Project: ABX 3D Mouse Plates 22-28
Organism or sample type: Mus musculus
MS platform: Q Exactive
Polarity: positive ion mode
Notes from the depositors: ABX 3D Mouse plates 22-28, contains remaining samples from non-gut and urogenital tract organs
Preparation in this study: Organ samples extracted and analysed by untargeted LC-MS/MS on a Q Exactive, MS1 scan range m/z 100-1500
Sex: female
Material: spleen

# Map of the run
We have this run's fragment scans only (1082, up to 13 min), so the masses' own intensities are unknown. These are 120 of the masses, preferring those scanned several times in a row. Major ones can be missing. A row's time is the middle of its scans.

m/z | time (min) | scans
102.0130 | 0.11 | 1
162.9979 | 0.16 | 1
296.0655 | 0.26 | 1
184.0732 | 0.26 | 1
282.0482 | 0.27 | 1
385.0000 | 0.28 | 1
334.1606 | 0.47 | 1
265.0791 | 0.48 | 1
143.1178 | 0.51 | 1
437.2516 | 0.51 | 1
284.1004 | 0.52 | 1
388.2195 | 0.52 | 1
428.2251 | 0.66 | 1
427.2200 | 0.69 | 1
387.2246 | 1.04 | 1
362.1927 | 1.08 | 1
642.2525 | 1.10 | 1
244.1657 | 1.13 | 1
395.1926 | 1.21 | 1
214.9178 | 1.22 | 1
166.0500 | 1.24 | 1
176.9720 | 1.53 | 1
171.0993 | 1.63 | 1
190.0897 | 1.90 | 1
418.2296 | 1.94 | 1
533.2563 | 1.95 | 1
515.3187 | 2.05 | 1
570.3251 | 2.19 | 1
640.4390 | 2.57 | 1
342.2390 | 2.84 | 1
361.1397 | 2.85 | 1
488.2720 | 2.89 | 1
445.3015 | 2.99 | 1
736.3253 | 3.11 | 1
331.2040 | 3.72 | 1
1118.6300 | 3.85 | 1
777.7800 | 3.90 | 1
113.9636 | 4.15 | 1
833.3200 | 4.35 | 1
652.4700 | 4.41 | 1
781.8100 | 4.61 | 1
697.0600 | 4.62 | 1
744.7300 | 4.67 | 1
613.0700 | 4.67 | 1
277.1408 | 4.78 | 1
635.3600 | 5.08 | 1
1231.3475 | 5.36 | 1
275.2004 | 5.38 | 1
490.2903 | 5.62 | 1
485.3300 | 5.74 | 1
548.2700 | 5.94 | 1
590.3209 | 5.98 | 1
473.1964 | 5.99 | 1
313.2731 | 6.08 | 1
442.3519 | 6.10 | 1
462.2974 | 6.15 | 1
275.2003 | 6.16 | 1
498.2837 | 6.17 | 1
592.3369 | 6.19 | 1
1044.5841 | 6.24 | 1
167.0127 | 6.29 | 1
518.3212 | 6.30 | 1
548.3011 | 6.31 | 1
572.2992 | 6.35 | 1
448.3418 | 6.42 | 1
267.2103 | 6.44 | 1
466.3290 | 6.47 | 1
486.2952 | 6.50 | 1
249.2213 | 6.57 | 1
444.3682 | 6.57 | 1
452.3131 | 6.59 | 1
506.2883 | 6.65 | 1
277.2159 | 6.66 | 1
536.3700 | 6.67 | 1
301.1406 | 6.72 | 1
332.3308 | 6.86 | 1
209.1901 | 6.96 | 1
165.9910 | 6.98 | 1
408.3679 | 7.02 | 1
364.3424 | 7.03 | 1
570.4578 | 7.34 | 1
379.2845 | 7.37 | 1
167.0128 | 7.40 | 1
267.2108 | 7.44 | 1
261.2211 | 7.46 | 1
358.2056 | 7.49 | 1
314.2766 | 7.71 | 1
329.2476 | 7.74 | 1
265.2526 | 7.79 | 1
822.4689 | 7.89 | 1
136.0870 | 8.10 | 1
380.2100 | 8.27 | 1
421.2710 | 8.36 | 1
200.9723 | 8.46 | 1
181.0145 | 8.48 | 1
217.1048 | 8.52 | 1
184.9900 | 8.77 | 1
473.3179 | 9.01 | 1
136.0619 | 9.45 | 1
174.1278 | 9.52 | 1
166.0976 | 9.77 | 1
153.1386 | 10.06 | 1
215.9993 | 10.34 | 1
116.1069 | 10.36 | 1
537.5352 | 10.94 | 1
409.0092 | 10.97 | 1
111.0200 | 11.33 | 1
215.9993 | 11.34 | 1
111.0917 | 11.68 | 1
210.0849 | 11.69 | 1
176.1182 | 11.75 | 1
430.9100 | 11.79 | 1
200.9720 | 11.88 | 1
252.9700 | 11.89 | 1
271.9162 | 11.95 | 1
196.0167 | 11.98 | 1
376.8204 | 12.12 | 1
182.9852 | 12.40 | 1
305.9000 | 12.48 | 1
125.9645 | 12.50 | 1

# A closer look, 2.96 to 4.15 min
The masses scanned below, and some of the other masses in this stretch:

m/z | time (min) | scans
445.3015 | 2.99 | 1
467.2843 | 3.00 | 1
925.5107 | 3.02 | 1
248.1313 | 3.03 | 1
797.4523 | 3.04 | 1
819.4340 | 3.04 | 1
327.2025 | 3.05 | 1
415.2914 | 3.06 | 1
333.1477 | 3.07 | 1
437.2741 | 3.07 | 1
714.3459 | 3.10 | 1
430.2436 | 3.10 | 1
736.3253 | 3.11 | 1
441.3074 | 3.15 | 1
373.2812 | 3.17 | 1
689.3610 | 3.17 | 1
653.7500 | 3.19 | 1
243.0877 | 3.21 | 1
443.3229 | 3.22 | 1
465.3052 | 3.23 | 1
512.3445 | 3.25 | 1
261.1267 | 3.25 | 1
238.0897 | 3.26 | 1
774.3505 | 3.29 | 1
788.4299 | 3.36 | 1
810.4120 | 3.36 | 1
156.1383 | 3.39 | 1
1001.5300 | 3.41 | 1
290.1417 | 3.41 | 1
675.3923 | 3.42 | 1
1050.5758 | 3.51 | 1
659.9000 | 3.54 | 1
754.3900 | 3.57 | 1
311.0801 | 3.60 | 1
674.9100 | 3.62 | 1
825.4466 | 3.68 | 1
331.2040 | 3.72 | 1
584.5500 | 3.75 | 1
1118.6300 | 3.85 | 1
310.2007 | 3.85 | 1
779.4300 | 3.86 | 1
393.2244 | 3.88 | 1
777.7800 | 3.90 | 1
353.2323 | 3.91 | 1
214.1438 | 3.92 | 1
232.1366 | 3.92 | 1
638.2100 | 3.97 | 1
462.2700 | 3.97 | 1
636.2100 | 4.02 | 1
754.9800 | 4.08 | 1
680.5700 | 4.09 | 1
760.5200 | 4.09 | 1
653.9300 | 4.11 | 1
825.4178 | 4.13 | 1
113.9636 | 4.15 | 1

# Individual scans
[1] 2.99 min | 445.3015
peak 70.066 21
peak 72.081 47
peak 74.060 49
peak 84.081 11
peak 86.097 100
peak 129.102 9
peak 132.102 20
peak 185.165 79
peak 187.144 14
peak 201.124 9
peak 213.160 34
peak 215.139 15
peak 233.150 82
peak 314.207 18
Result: Ion C21H41N4O6+, likely [M+H]+ of C21H40N4O6; structure open.
Peak assignments:
  70.066 C4H8N+
  72.081 C4H10N+
  74.060 C3H8NO+
  84.081 C5H10N+
  86.097 C5H12N+
  129.102 C6H13N2O+
  132.102 C6H14NO2+
  185.165 C10H21N2O+
  187.144 C9H19N2O2+
  201.124 C9H17N2O3+
  213.160 C11H21N2O2+
  215.139 C10H19N2O3+
  233.150 C10H21N2O4+
  314.207 C15H28N3O4+

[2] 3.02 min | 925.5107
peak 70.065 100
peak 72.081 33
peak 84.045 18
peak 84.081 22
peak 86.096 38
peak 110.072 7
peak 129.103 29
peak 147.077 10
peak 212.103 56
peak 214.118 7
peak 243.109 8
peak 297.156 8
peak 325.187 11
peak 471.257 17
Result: By mass alone: 147.077 C5H11N2O3+, 129.103 C6H13N2O+, 110.072 C5H8N3+, 86.096 C5H12N+, 84.081 C5H10N+, 84.045 C4H6NO+, 72.081 C4H10N+, 70.065 C4H8N+. Often a marker: 86.096 (leucine or isoleucine immonium), 84.081 (lysine or pipecolate immonium), 84.045 (glutamate or glutamine fragment); isomers are possible.

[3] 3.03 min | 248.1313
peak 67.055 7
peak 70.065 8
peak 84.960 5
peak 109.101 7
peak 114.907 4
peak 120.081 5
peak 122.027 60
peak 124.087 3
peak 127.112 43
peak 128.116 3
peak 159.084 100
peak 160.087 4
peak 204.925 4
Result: Ion C11H22NO3S+, likely [M+H]+ of C11H21NO3S; structure open.
Peak assignments:
  67.055 C5H7+
  70.065 C4H8N+
  109.101 C8H13+
  120.081 C8H10N+
  122.027 C3H8NO2S+
  127.112 C8H15O+
  159.084 C8H15OS+
Possible structures for C11H21NO3S [M+H]+ (probability):
  0.10 CCCCCC(=O)CCSCC(N)C(=O)O (in silico)
  0.90 other

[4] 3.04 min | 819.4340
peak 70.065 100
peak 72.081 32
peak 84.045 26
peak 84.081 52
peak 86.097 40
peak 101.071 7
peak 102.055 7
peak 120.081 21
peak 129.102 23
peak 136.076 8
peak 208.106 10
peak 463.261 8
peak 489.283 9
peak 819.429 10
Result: Ion C35H60N10NaO11+, likely [M+Na]+ of C35H60N10O11; structure open. Another ion of the same compound would help confirm this.
Peak assignments:
  70.065 C4H8N+
  72.081 C4H10N+
  84.045 C4H6NO+
  84.081 C5H10N+
  86.097 C5H12N+
  101.071 C4H9N2O+
  102.055 C4H8NO2+
  120.081 C8H10N+
  129.102 C6H13N2O+
  136.076 C8H10NO+
  819.429 precursor

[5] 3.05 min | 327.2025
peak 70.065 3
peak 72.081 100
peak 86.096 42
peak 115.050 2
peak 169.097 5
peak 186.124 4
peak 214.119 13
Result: Composition C15H27N4O4+; not identified further.
Peak assignments:
  72.081 C4H10N+
  86.096 C5H12N+
  169.097 C8H13N2O2+
  214.119 C9H16N3O3+

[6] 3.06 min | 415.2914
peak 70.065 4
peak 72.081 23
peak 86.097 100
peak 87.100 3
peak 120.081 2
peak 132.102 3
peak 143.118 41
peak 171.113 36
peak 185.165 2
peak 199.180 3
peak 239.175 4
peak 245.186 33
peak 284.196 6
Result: Tentatively CC(C)CC(NC(=O)C(CC(C)C)NC(=O)C(NC(=O)C(C)N)C(C)C)C(=O)O or a related isomer (C20H38N4O5, [M+H]+). Class: Polypeptides.
Peak assignments:
  72.081 C4H10N+
  86.097 C5H12N+
  143.118 C7H15N2O+
  171.113 C8H15N2O2+
  245.186 C12H25N2O3+
  284.196 C14H26N3O3+

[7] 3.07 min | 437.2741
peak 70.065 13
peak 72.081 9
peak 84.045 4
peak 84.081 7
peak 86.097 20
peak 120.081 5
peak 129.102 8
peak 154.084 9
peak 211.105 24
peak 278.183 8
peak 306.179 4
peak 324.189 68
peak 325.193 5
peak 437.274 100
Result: Appears at about the same time as scan 6, and together they fit one molecule, C20H38N4O5, as [M+H]+ there and [M+Na]+ here. The ion is then C20H38N4NaO5+.
Peak assignments:
  70.065 C4H8N+
  72.081 C4H10N+
  84.045 C4H6NO+
  84.081 C5H10N+
  86.097 C5H12N+
  120.081 C8H10N+
  129.102 C6H13N2O+
  154.084 C6H13NNaO2+
  211.105 C8H16N2NaO3+
  278.183 C13H25N3NaO2+
  306.179 C14H25N3NaO3+
  324.189 C14H27N3NaO4+
  437.274 precursor

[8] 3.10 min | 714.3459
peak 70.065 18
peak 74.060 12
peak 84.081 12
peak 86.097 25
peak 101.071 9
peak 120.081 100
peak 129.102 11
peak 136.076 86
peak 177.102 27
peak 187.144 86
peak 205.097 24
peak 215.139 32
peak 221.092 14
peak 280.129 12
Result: Ion C34H48N7O10+, likely [M+H]+ of C34H47N7O10; structure open. Class: Polypeptides.
Peak assignments:
  70.065 C4H8N+
  74.060 C3H8NO+
  84.081 C5H10N+
  86.097 C5H12N+
  101.071 C4H9N2O+
  120.081 C8H10N+
  129.102 C6H13N2O+
  136.076 C8H10NO+
  177.102 C10H13N2O+
  187.144 C9H19N2O2+
  205.097 C11H13N2O2+
  215.139 C10H19N2O3+
  221.092 C11H13N2O3+
  280.129 C13H18N3O4+
Possible structures for C34H47N7O10 [M+H]+ (probability):
  0.17 CC(C)CC(NC(=O)C(N)C(C)O)C(=O)NC(Cc1ccc(O)cc1)C(=O)NCC(=O)NC(Cc1ccccc1)C(=O)NC(CC(N)=O)C(=O)O (in silico)
  0.83 other

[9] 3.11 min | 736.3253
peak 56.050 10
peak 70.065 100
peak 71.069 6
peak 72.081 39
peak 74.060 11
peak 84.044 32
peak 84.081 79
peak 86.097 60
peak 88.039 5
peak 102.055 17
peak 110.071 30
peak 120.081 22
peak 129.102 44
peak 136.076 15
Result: Comes out with scan 8, and together they fit one molecule, C34H47N7O10, as [M+H]+ there and [M+Na]+ here. So this ion is probably C34H47N7NaO10+.
Peak assignments:
  56.050 C3H6N+
  70.065 C4H8N+
  72.081 C4H10N+
  74.060 C3H8NO+
  84.044 C4H6NO+
  84.081 C5H10N+
  86.097 C5H12N+
  88.039 C3H6NO2+
  102.055 C4H8NO2+
  110.071 C5H8N3+
  120.081 C8H10N+
  129.102 C6H13N2O+
  136.076 C8H10NO+

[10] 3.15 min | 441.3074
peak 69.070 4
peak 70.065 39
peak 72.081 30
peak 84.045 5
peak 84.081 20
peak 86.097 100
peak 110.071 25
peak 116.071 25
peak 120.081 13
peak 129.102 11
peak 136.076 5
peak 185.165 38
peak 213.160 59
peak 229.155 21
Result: Ion C22H41N4O5+, likely [M+H]+ of C22H40N4O5; structure open.
Peak assignments:
  70.065 C4H8N+
  72.081 C4H10N+
  84.045 C4H6NO+
  84.081 C5H10N+
  86.097 C5H12N+
  110.071 C5H8N3+
  116.071 C5H10NO2+
  120.081 C8H10N+
  129.102 C6H13N2O+
  136.076 C8H10NO+
  185.165 C10H21N2O+
  213.160 C11H21N2O2+
  229.155 C11H21N2O3+

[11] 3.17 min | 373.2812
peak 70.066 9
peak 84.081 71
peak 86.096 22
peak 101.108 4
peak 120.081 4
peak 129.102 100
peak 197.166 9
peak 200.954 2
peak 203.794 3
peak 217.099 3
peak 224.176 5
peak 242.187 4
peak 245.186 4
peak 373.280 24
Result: Tentatively Leu-Lys-Leu, CC(C)CC(N)C(=O)NC(CCCCN)C(=O)NC(CC(C)C)C(=O)O or a related isomer (C18H36N4O4, [M+H]+).
Peak assignments:
  70.066 C4H8N+
  84.081 C5H10N+
  86.096 C5H12N+
  129.102 C6H13N2O+
  197.166 C11H21N2O+
  224.176 C12H22N3O+
  242.187 C12H24N3O2+
  373.280 precursor

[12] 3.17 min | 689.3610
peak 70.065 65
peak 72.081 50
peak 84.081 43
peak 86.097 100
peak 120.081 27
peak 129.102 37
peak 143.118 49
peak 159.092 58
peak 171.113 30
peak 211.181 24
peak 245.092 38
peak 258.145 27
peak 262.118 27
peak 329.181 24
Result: Tentative composition C32H49N8O9+.
Peak assignments:
  70.065 C4H8N+
  72.081 C4H10N+
  84.081 C5H10N+
  86.097 C5H12N+
  120.081 C8H10N+
  129.102 C6H13N2O+
  143.118 C7H15N2O+
  159.092 C10H11N2+
  171.113 C8H15N2O2+
  211.181 C12H23N2O+
  245.092 C13H13N2O3+
  258.145 C11H20N3O4+
  262.118 C13H16N3O3+
  329.181 C13H29O9+

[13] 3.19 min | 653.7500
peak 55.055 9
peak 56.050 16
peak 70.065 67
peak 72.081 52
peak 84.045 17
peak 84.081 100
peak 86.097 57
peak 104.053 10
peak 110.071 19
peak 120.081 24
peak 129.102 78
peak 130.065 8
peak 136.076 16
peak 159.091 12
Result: By mass alone: 159.091 C10H11N2+, 136.076 C8H10NO+, 130.065 C9H8N+, 129.102 C6H13N2O+, 120.081 C8H10N+, 110.071 C5H8N3+, 86.097 C5H12N+, 84.081 C5H10N+, 84.045 C4H6NO+, 72.081 C4H10N+, 70.065 C4H8N+, 56.050 C3H6N+, 55.055 C4H7+. Often a marker: 136.076 (tyrosine immonium), 120.081 (phenylalanine immonium), 110.071 (histidine immonium); isomers are possible.

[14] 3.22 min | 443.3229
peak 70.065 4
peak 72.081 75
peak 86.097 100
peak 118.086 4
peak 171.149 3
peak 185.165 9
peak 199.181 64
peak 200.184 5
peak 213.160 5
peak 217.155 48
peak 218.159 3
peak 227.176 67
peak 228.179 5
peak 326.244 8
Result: Ion C22H43N4O5+, likely [M+H]+ of C22H42N4O5; structure open.
Peak assignments:
  70.065 C4H8N+
  72.081 C4H10N+
  86.097 C5H12N+
  118.086 C5H12NO2+
  185.165 C10H21N2O+
  199.181 C11H23N2O+
  213.160 C11H21N2O2+
  217.155 C10H21N2O3+
  227.176 C12H23N2O2+
  326.244 C17H32N3O3+
Possible structures for C22H42N4O5 [M+H]+ (probability):
  0.20 CCC(C)C(N)C(=O)NC(C(=O)NC(C(=O)NC(C(=O)O)C(C)C)C(C)C)C(C)CC
  0.07 CCC(C)C(NC(=O)C(N)CC(C)C)C(=O)NC(C(=O)NC(C(=O)O)C(C)C)C(C)C (in silico)
  0.04 CCC(C)C(N)C(=O)NC(CC(C)C)C(=O)NC(C(=O)NC(C(=O)O)C(C)C)C(C)C (in silico)
  0.69 other

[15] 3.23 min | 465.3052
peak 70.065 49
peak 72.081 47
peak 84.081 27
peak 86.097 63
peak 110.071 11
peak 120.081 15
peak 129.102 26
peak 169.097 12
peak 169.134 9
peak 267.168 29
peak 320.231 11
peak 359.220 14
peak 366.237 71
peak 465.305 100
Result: Comes out with scan 14, and together they fit one molecule, C22H42N4O5, as [M+H]+ there and [M+Na]+ here. The ion is then C22H42N4NaO5+.
Peak assignments:
  70.065 C4H8N+
  72.081 C4H10N+
  84.081 C5H10N+
  86.097 C5H12N+
  110.071 C5H8N3+
  120.081 C8H10N+
  129.102 C6H13N2O+
  169.097 C8H13N2O2+
  169.134 C9H17N2O+
  267.168 C12H24N2NaO3+
  320.231 C16H31N3NaO2+
  359.220 C20H32NaO4+
  366.237 C17H33N3NaO4+
  465.305 precursor

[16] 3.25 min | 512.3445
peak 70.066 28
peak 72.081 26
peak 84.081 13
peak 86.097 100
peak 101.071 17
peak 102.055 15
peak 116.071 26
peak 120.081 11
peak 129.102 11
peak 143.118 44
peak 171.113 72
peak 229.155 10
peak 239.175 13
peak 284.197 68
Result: Ion C25H46N5O6+, likely [M+H]+ of C25H45N5O6; structure open.
Peak assignments:
  70.066 C4H8N+
  72.081 C4H10N+
  84.081 C5H10N+
  86.097 C5H12N+
  101.071 C4H9N2O+
  102.055 C4H8NO2+
  116.071 C5H10NO2+
  120.081 C8H10N+
  129.102 C6H13N2O+
  143.118 C7H15N2O+
  171.113 C8H15N2O2+
  229.155 C11H21N2O3+
  239.175 C13H23N2O2+
  284.197 C14H26N3O3+

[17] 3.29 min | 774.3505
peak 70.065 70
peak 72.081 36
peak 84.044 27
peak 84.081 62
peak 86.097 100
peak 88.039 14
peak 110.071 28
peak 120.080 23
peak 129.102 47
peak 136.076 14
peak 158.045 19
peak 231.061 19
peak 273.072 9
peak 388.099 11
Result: By mass alone: 136.076 C8H10NO+, 129.102 C6H13N2O+, 120.080 C8H10N+, 110.071 C5H8N3+, 88.039 C3H6NO2+, 86.097 C5H12N+, 84.081 C5H10N+, 84.044 C4H6NO+, 72.081 C4H10N+, 70.065 C4H8N+. Often a marker: 120.080 (phenylalanine immonium), 110.071 (histidine immonium), 86.097 (leucine or isoleucine immonium); isomers are possible.

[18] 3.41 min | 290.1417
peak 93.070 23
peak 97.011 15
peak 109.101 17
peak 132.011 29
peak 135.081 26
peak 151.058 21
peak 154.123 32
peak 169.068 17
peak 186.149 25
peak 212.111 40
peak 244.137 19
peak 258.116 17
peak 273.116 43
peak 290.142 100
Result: Ion C13H24NO4S+, likely [M+H]+ of C13H23NO4S; structure open.
Peak assignments:
  93.070 C7H9+
  97.011 C5H5S+
  109.101 C8H13+
  132.011 C4H6NO2S+
  135.081 C9H11O+
  151.058 C9H11S+
  154.123 C9H16NO+
  169.068 C9H13OS+
  186.149 C10H20NO2+
  212.111 C11H18NOS+
  244.137 C12H22NO2S+
  258.116 C12H20NO3S+
  273.116 C13H21O4S+
  290.142 precursor
Possible structures for C13H23NO4S [M+H]+ (probability):
  0.19 COC(=O)CCCCCCCC1NC(C(=O)O)CS1 (in silico)
  0.81 other

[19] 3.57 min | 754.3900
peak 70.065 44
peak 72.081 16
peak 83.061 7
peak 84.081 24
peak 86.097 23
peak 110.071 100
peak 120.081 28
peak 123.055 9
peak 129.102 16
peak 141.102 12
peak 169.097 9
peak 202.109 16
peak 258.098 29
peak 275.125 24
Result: By mass alone: 169.097 C8H13N2O2+, 141.102 C7H13N2O+, 129.102 C6H13N2O+, 123.055 C6H7N2O+, 120.081 C8H10N+, 110.071 C5H8N3+, 86.097 C5H12N+, 84.081 C5H10N+, 83.061 C4H7N2+, 72.081 C4H10N+, 70.065 C4H8N+. Often a marker: 120.081 (phenylalanine immonium), 110.071 (histidine immonium), 86.097 (leucine or isoleucine immonium); isomers are possible.

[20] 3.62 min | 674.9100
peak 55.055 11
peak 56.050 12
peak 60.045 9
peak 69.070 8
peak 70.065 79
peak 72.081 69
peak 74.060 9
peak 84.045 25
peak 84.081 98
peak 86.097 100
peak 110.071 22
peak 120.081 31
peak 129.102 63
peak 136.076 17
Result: By mass alone: 136.076 C8H10NO+, 129.102 C6H13N2O+, 120.081 C8H10N+, 110.071 C5H8N3+, 86.097 C5H12N+, 84.081 C5H10N+, 84.045 C4H6NO+, 74.060 C3H8NO+, 72.081 C4H10N+, 70.065 C4H8N+, 69.070 C5H9+, 60.045 C2H6NO+, 56.050 C3H6N+, 55.055 C4H7+. Often a marker: 136.076 (tyrosine immonium), 120.081 (phenylalanine immonium), 110.071 (histidine immonium); isomers are possible.

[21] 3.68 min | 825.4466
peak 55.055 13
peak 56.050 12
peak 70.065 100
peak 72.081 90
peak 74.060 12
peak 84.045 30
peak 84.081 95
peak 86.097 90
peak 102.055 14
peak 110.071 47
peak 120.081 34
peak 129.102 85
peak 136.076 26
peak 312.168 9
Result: By mass alone: 136.076 C8H10NO+, 129.102 C6H13N2O+, 120.081 C8H10N+, 110.071 C5H8N3+, 102.055 C4H8NO2+, 86.097 C5H12N+, 84.081 C5H10N+, 84.045 C4H6NO+, 74.060 C3H8NO+, 72.081 C4H10N+, 70.065 C4H8N+, 56.050 C3H6N+, 55.055 C4H7+. Often a marker: 136.076 (tyrosine immonium), 120.081 (phenylalanine immonium), 110.071 (histidine immonium); isomers are possible.

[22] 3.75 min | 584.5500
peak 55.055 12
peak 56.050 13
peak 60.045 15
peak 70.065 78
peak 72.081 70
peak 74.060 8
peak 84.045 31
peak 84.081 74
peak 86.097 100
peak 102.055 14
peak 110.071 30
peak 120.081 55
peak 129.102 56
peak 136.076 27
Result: By mass alone: 136.076 C8H10NO+, 129.102 C6H13N2O+, 120.081 C8H10N+, 110.071 C5H8N3+, 102.055 C4H8NO2+, 86.097 C5H12N+, 84.081 C5H10N+, 84.045 C4H6NO+, 74.060 C3H8NO+, 72.081 C4H10N+, 70.065 C4H8N+, 60.045 C2H6NO+, 56.050 C3H6N+, 55.055 C4H7+. Often a marker: 136.076 (tyrosine immonium), 120.081 (phenylalanine immonium), 110.071 (histidine immonium); isomers are possible.

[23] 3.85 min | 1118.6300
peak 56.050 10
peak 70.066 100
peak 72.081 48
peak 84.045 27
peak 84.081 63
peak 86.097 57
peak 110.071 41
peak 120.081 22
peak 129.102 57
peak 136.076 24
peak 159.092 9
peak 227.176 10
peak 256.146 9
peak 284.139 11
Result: By mass alone: 159.092 C10H11N2+, 136.076 C8H10NO+, 120.081 C8H10N+, 110.071 C5H8N3+, 86.097 C5H12N+, 84.081 C5H10N+, 84.045 C4H6NO+, 72.081 C4H10N+, 70.066 C4H8N+, 56.050 C3H6N+. Often a marker: 136.076 (tyrosine immonium), 120.081 (phenylalanine immonium), 110.071 (histidine immonium); isomers are possible.

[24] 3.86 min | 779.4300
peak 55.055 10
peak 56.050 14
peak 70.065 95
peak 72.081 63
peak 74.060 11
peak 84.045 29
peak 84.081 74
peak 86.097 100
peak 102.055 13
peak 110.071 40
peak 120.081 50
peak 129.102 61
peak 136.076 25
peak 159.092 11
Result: By mass alone: 159.092 C10H11N2+, 136.076 C8H10NO+, 129.102 C6H13N2O+, 120.081 C8H10N+, 110.071 C5H8N3+, 102.055 C4H8NO2+, 86.097 C5H12N+, 84.081 C5H10N+, 84.045 C4H6NO+, 74.060 C3H8NO+, 72.081 C4H10N+, 70.065 C4H8N+, 56.050 C3H6N+, 55.055 C4H7+. Often a marker: 136.076 (tyrosine immonium), 120.081 (phenylalanine immonium), 110.071 (histidine immonium); isomers are possible.

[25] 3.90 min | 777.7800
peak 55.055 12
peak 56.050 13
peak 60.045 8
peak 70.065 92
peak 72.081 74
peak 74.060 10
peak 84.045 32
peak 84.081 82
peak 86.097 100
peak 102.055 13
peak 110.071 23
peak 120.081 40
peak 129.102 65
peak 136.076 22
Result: By mass alone: 136.076 C8H10NO+, 129.102 C6H13N2O+, 120.081 C8H10N+, 110.071 C5H8N3+, 102.055 C4H8NO2+, 86.097 C5H12N+, 84.081 C5H10N+, 84.045 C4H6NO+, 74.060 C3H8NO+, 72.081 C4H10N+, 70.065 C4H8N+, 60.045 C2H6NO+, 56.050 C3H6N+, 55.055 C4H7+. Often a marker: 136.076 (tyrosine immonium), 120.081 (phenylalanine immonium), 110.071 (histidine immonium); isomers are possible.

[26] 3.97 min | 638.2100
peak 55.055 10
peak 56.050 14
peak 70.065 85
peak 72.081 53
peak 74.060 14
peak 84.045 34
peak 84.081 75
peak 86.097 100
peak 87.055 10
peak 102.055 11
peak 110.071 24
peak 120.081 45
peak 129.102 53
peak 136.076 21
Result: By mass alone: 136.076 C8H10NO+, 129.102 C6H13N2O+, 120.081 C8H10N+, 110.071 C5H8N3+, 102.055 C4H8NO2+, 87.055 C3H7N2O+, 86.097 C5H12N+, 84.081 C5H10N+, 84.045 C4H6NO+, 74.060 C3H8NO+, 72.081 C4H10N+, 70.065 C4H8N+, 56.050 C3H6N+, 55.055 C4H7+. Often a marker: 136.076 (tyrosine immonium), 120.081 (phenylalanine immonium), 110.071 (histidine immonium); isomers are possible.

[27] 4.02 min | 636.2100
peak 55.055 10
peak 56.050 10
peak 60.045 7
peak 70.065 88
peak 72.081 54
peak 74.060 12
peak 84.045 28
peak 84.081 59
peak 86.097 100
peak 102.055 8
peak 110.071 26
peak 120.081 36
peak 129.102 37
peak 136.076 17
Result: Formula candidates: C32H35N3O9P+, score 0.12. By mass alone: 136.076 C8H10NO+, 129.102 C6H13N2O+, 120.081 C8H10N+, 110.071 C5H8N3+, 102.055 C4H8NO2+, 86.097 C5H12N+, 84.081 C5H10N+, 84.045 C4H6NO+, 74.060 C3H8NO+, 72.081 C4H10N+, 70.065 C4H8N+, 60.045 C2H6NO+, 56.050 C3H6N+, 55.055 C4H7+. Often a marker: 136.076 (tyrosine immonium), 120.081 (phenylalanine immonium), 110.071 (histidine immonium); isomers are possible.

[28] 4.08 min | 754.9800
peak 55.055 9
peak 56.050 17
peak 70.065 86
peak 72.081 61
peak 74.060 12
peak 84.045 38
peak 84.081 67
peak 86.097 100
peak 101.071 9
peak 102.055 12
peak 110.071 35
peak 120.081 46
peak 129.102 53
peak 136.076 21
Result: By mass alone: 136.076 C8H10NO+, 129.102 C6H13N2O+, 120.081 C8H10N+, 110.071 C5H8N3+, 102.055 C4H8NO2+, 101.071 C4H9N2O+, 86.097 C5H12N+, 84.081 C5H10N+, 84.045 C4H6NO+, 74.060 C3H8NO+, 72.081 C4H10N+, 70.065 C4H8N+, 56.050 C3H6N+, 55.055 C4H7+. Often a marker: 136.076 (tyrosine immonium), 120.081 (phenylalanine immonium), 110.071 (histidine immonium); isomers are possible.

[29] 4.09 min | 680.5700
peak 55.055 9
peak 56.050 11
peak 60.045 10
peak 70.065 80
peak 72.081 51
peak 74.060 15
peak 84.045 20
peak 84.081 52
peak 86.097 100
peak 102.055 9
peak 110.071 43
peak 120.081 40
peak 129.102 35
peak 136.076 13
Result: Formula candidates: C43H74N3O3+, score 0.09. By mass alone: 136.076 C8H10NO+, 129.102 C6H13N2O+, 120.081 C8H10N+, 110.071 C5H8N3+, 102.055 C4H8NO2+, 86.097 C5H12N+, 84.081 C5H10N+, 84.045 C4H6NO+, 74.060 C3H8NO+, 72.081 C4H10N+, 70.065 C4H8N+, 60.045 C2H6NO+, 56.050 C3H6N+, 55.055 C4H7+. Often a marker: 120.081 (phenylalanine immonium), 110.071 (histidine immonium), 86.097 (leucine or isoleucine immonium); isomers are possible.

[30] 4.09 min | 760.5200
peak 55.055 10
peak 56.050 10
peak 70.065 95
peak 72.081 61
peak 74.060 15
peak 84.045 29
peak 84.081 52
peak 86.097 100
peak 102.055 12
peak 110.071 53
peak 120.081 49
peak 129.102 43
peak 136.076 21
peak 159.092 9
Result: By mass alone: 159.092 C10H11N2+, 136.076 C8H10NO+, 129.102 C6H13N2O+, 120.081 C8H10N+, 110.071 C5H8N3+, 102.055 C4H8NO2+, 86.097 C5H12N+, 84.081 C5H10N+, 84.045 C4H6NO+, 74.060 C3H8NO+, 72.081 C4H10N+, 70.065 C4H8N+, 56.050 C3H6N+, 55.055 C4H7+. Often a marker: 136.076 (tyrosine immonium), 120.081 (phenylalanine immonium), 110.071 (histidine immonium); isomers are possible.

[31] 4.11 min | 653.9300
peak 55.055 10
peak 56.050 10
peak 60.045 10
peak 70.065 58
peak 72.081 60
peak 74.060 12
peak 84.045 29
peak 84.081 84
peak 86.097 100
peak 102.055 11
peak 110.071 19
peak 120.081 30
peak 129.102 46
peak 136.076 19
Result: By mass alone: 136.076 C8H10NO+, 129.102 C6H13N2O+, 120.081 C8H10N+, 110.071 C5H8N3+, 102.055 C4H8NO2+, 86.097 C5H12N+, 84.081 C5H10N+, 84.045 C4H6NO+, 74.060 C3H8NO+, 72.081 C4H10N+, 70.065 C4H8N+, 60.045 C2H6NO+, 56.050 C3H6N+, 55.055 C4H7+. Often a marker: 136.076 (tyrosine immonium), 120.081 (phenylalanine immonium), 110.071 (histidine immonium); isomers are possible.

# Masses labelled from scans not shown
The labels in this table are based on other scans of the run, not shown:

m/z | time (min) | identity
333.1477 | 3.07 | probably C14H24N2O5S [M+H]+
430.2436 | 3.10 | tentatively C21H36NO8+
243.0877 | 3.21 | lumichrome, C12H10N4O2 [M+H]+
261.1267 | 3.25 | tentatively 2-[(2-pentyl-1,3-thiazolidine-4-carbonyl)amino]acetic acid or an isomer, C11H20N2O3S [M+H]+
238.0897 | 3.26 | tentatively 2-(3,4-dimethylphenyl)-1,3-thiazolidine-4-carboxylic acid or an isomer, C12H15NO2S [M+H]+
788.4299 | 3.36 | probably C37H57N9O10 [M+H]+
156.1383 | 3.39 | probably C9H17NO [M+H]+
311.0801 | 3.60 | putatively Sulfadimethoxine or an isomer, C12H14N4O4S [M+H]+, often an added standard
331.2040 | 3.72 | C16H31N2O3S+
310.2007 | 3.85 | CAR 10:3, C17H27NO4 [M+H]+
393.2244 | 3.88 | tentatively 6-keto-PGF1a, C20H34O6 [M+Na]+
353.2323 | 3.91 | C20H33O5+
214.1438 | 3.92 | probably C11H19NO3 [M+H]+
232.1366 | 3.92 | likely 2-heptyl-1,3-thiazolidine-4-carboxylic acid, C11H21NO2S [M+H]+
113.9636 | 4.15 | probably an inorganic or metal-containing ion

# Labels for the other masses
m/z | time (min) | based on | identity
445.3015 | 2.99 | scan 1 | probably C21H40N4O6 [M+H]+
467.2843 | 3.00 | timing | probably [M+Na]+ of the molecule that gives 445.3015 (C21H40N4O6)
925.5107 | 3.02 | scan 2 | unlabelled
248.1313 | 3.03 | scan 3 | probably C11H21NO3S [M+H]+
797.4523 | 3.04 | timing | probably [M+H]+ of the molecule that gives 819.4340 (C35H60N10O11)
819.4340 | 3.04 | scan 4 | probably C35H60N10O11 [M+Na]+
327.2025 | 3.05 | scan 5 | C15H27N4O4+
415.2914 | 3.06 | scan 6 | tentatively CC(C)CC(NC(=O)C(CC(C)C)NC(=O)C(NC(=O)C(C)N)C(C)C)C(=O)O or an isomer, C20H38N4O5 [M+H]+
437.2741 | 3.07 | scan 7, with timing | probably [M+Na]+ of the molecule that gives 415.2914 (C20H38N4O5)
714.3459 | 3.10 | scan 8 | probably C34H47N7O10 [M+H]+
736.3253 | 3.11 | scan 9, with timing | probably [M+Na]+ of the molecule that gives 714.3459 (C34H47N7O10)
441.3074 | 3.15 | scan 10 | probably C22H40N4O5 [M+H]+
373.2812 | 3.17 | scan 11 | tentatively Leu-Lys-Leu or an isomer, C18H36N4O4 [M+H]+
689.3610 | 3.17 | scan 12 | tentatively C32H49N8O9+
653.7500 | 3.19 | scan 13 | unlabelled
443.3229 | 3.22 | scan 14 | probably C22H42N4O5 [M+H]+
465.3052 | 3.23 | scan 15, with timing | probably [M+Na]+ of the molecule that gives 443.3229 (C22H42N4O5)
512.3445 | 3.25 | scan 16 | probably C25H45N5O6 [M+H]+
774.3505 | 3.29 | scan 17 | unlabelled
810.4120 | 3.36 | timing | probably [M+Na]+ of the molecule that gives 788.4299 (C37H57N9O10)
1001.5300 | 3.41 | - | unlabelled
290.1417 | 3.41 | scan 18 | probably C13H23NO4S [M+H]+
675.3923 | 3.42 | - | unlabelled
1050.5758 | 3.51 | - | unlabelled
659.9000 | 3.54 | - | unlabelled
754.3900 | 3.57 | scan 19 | unlabelled
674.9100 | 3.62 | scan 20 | unlabelled
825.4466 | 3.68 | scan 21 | unlabelled
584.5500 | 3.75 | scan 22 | unlabelled
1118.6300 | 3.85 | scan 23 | unlabelled
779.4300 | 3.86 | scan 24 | unlabelled
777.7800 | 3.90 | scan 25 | unlabelled
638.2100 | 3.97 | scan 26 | unlabelled
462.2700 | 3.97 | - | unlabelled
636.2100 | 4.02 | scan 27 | unlabelled
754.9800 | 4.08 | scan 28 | unlabelled
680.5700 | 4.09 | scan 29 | unlabelled
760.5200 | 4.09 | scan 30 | unlabelled
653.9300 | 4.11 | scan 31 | unlabelled
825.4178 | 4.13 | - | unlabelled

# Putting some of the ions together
- At 2.99 min, 2 masses probably come from one molecule, C21H40N4O6: 445.3015 [M+H]+ and 467.2843 [M+Na]+.
- At 3.04 min, 2 masses probably come from one molecule, C35H60N10O11: 819.4340 [M+Na]+ and 797.4523 [M+H]+.
- At 3.06 min, 2 masses probably come from one molecule, tentatively CC(C)CC(NC(=O)C(CC(C)C)NC(=O)C(NC(=O)C(C)N)C(C)C)C(=O)O or an isomer (C20H38N4O5): 415.2914 [M+H]+ and 437.2741 [M+Na]+.
- At 3.10 min, 2 masses probably come from one molecule, C34H47N7O10: 714.3459 [M+H]+ and 736.3253 [M+Na]+.
- At 3.22 min, 2 masses probably come from one molecule, C22H42N4O5: 443.3229 [M+H]+ and 465.3052 [M+Na]+.
- At 3.36 min, 2 masses probably come from one molecule, C37H57N9O10: 788.4299 [M+H]+ and 810.4120 [M+Na]+.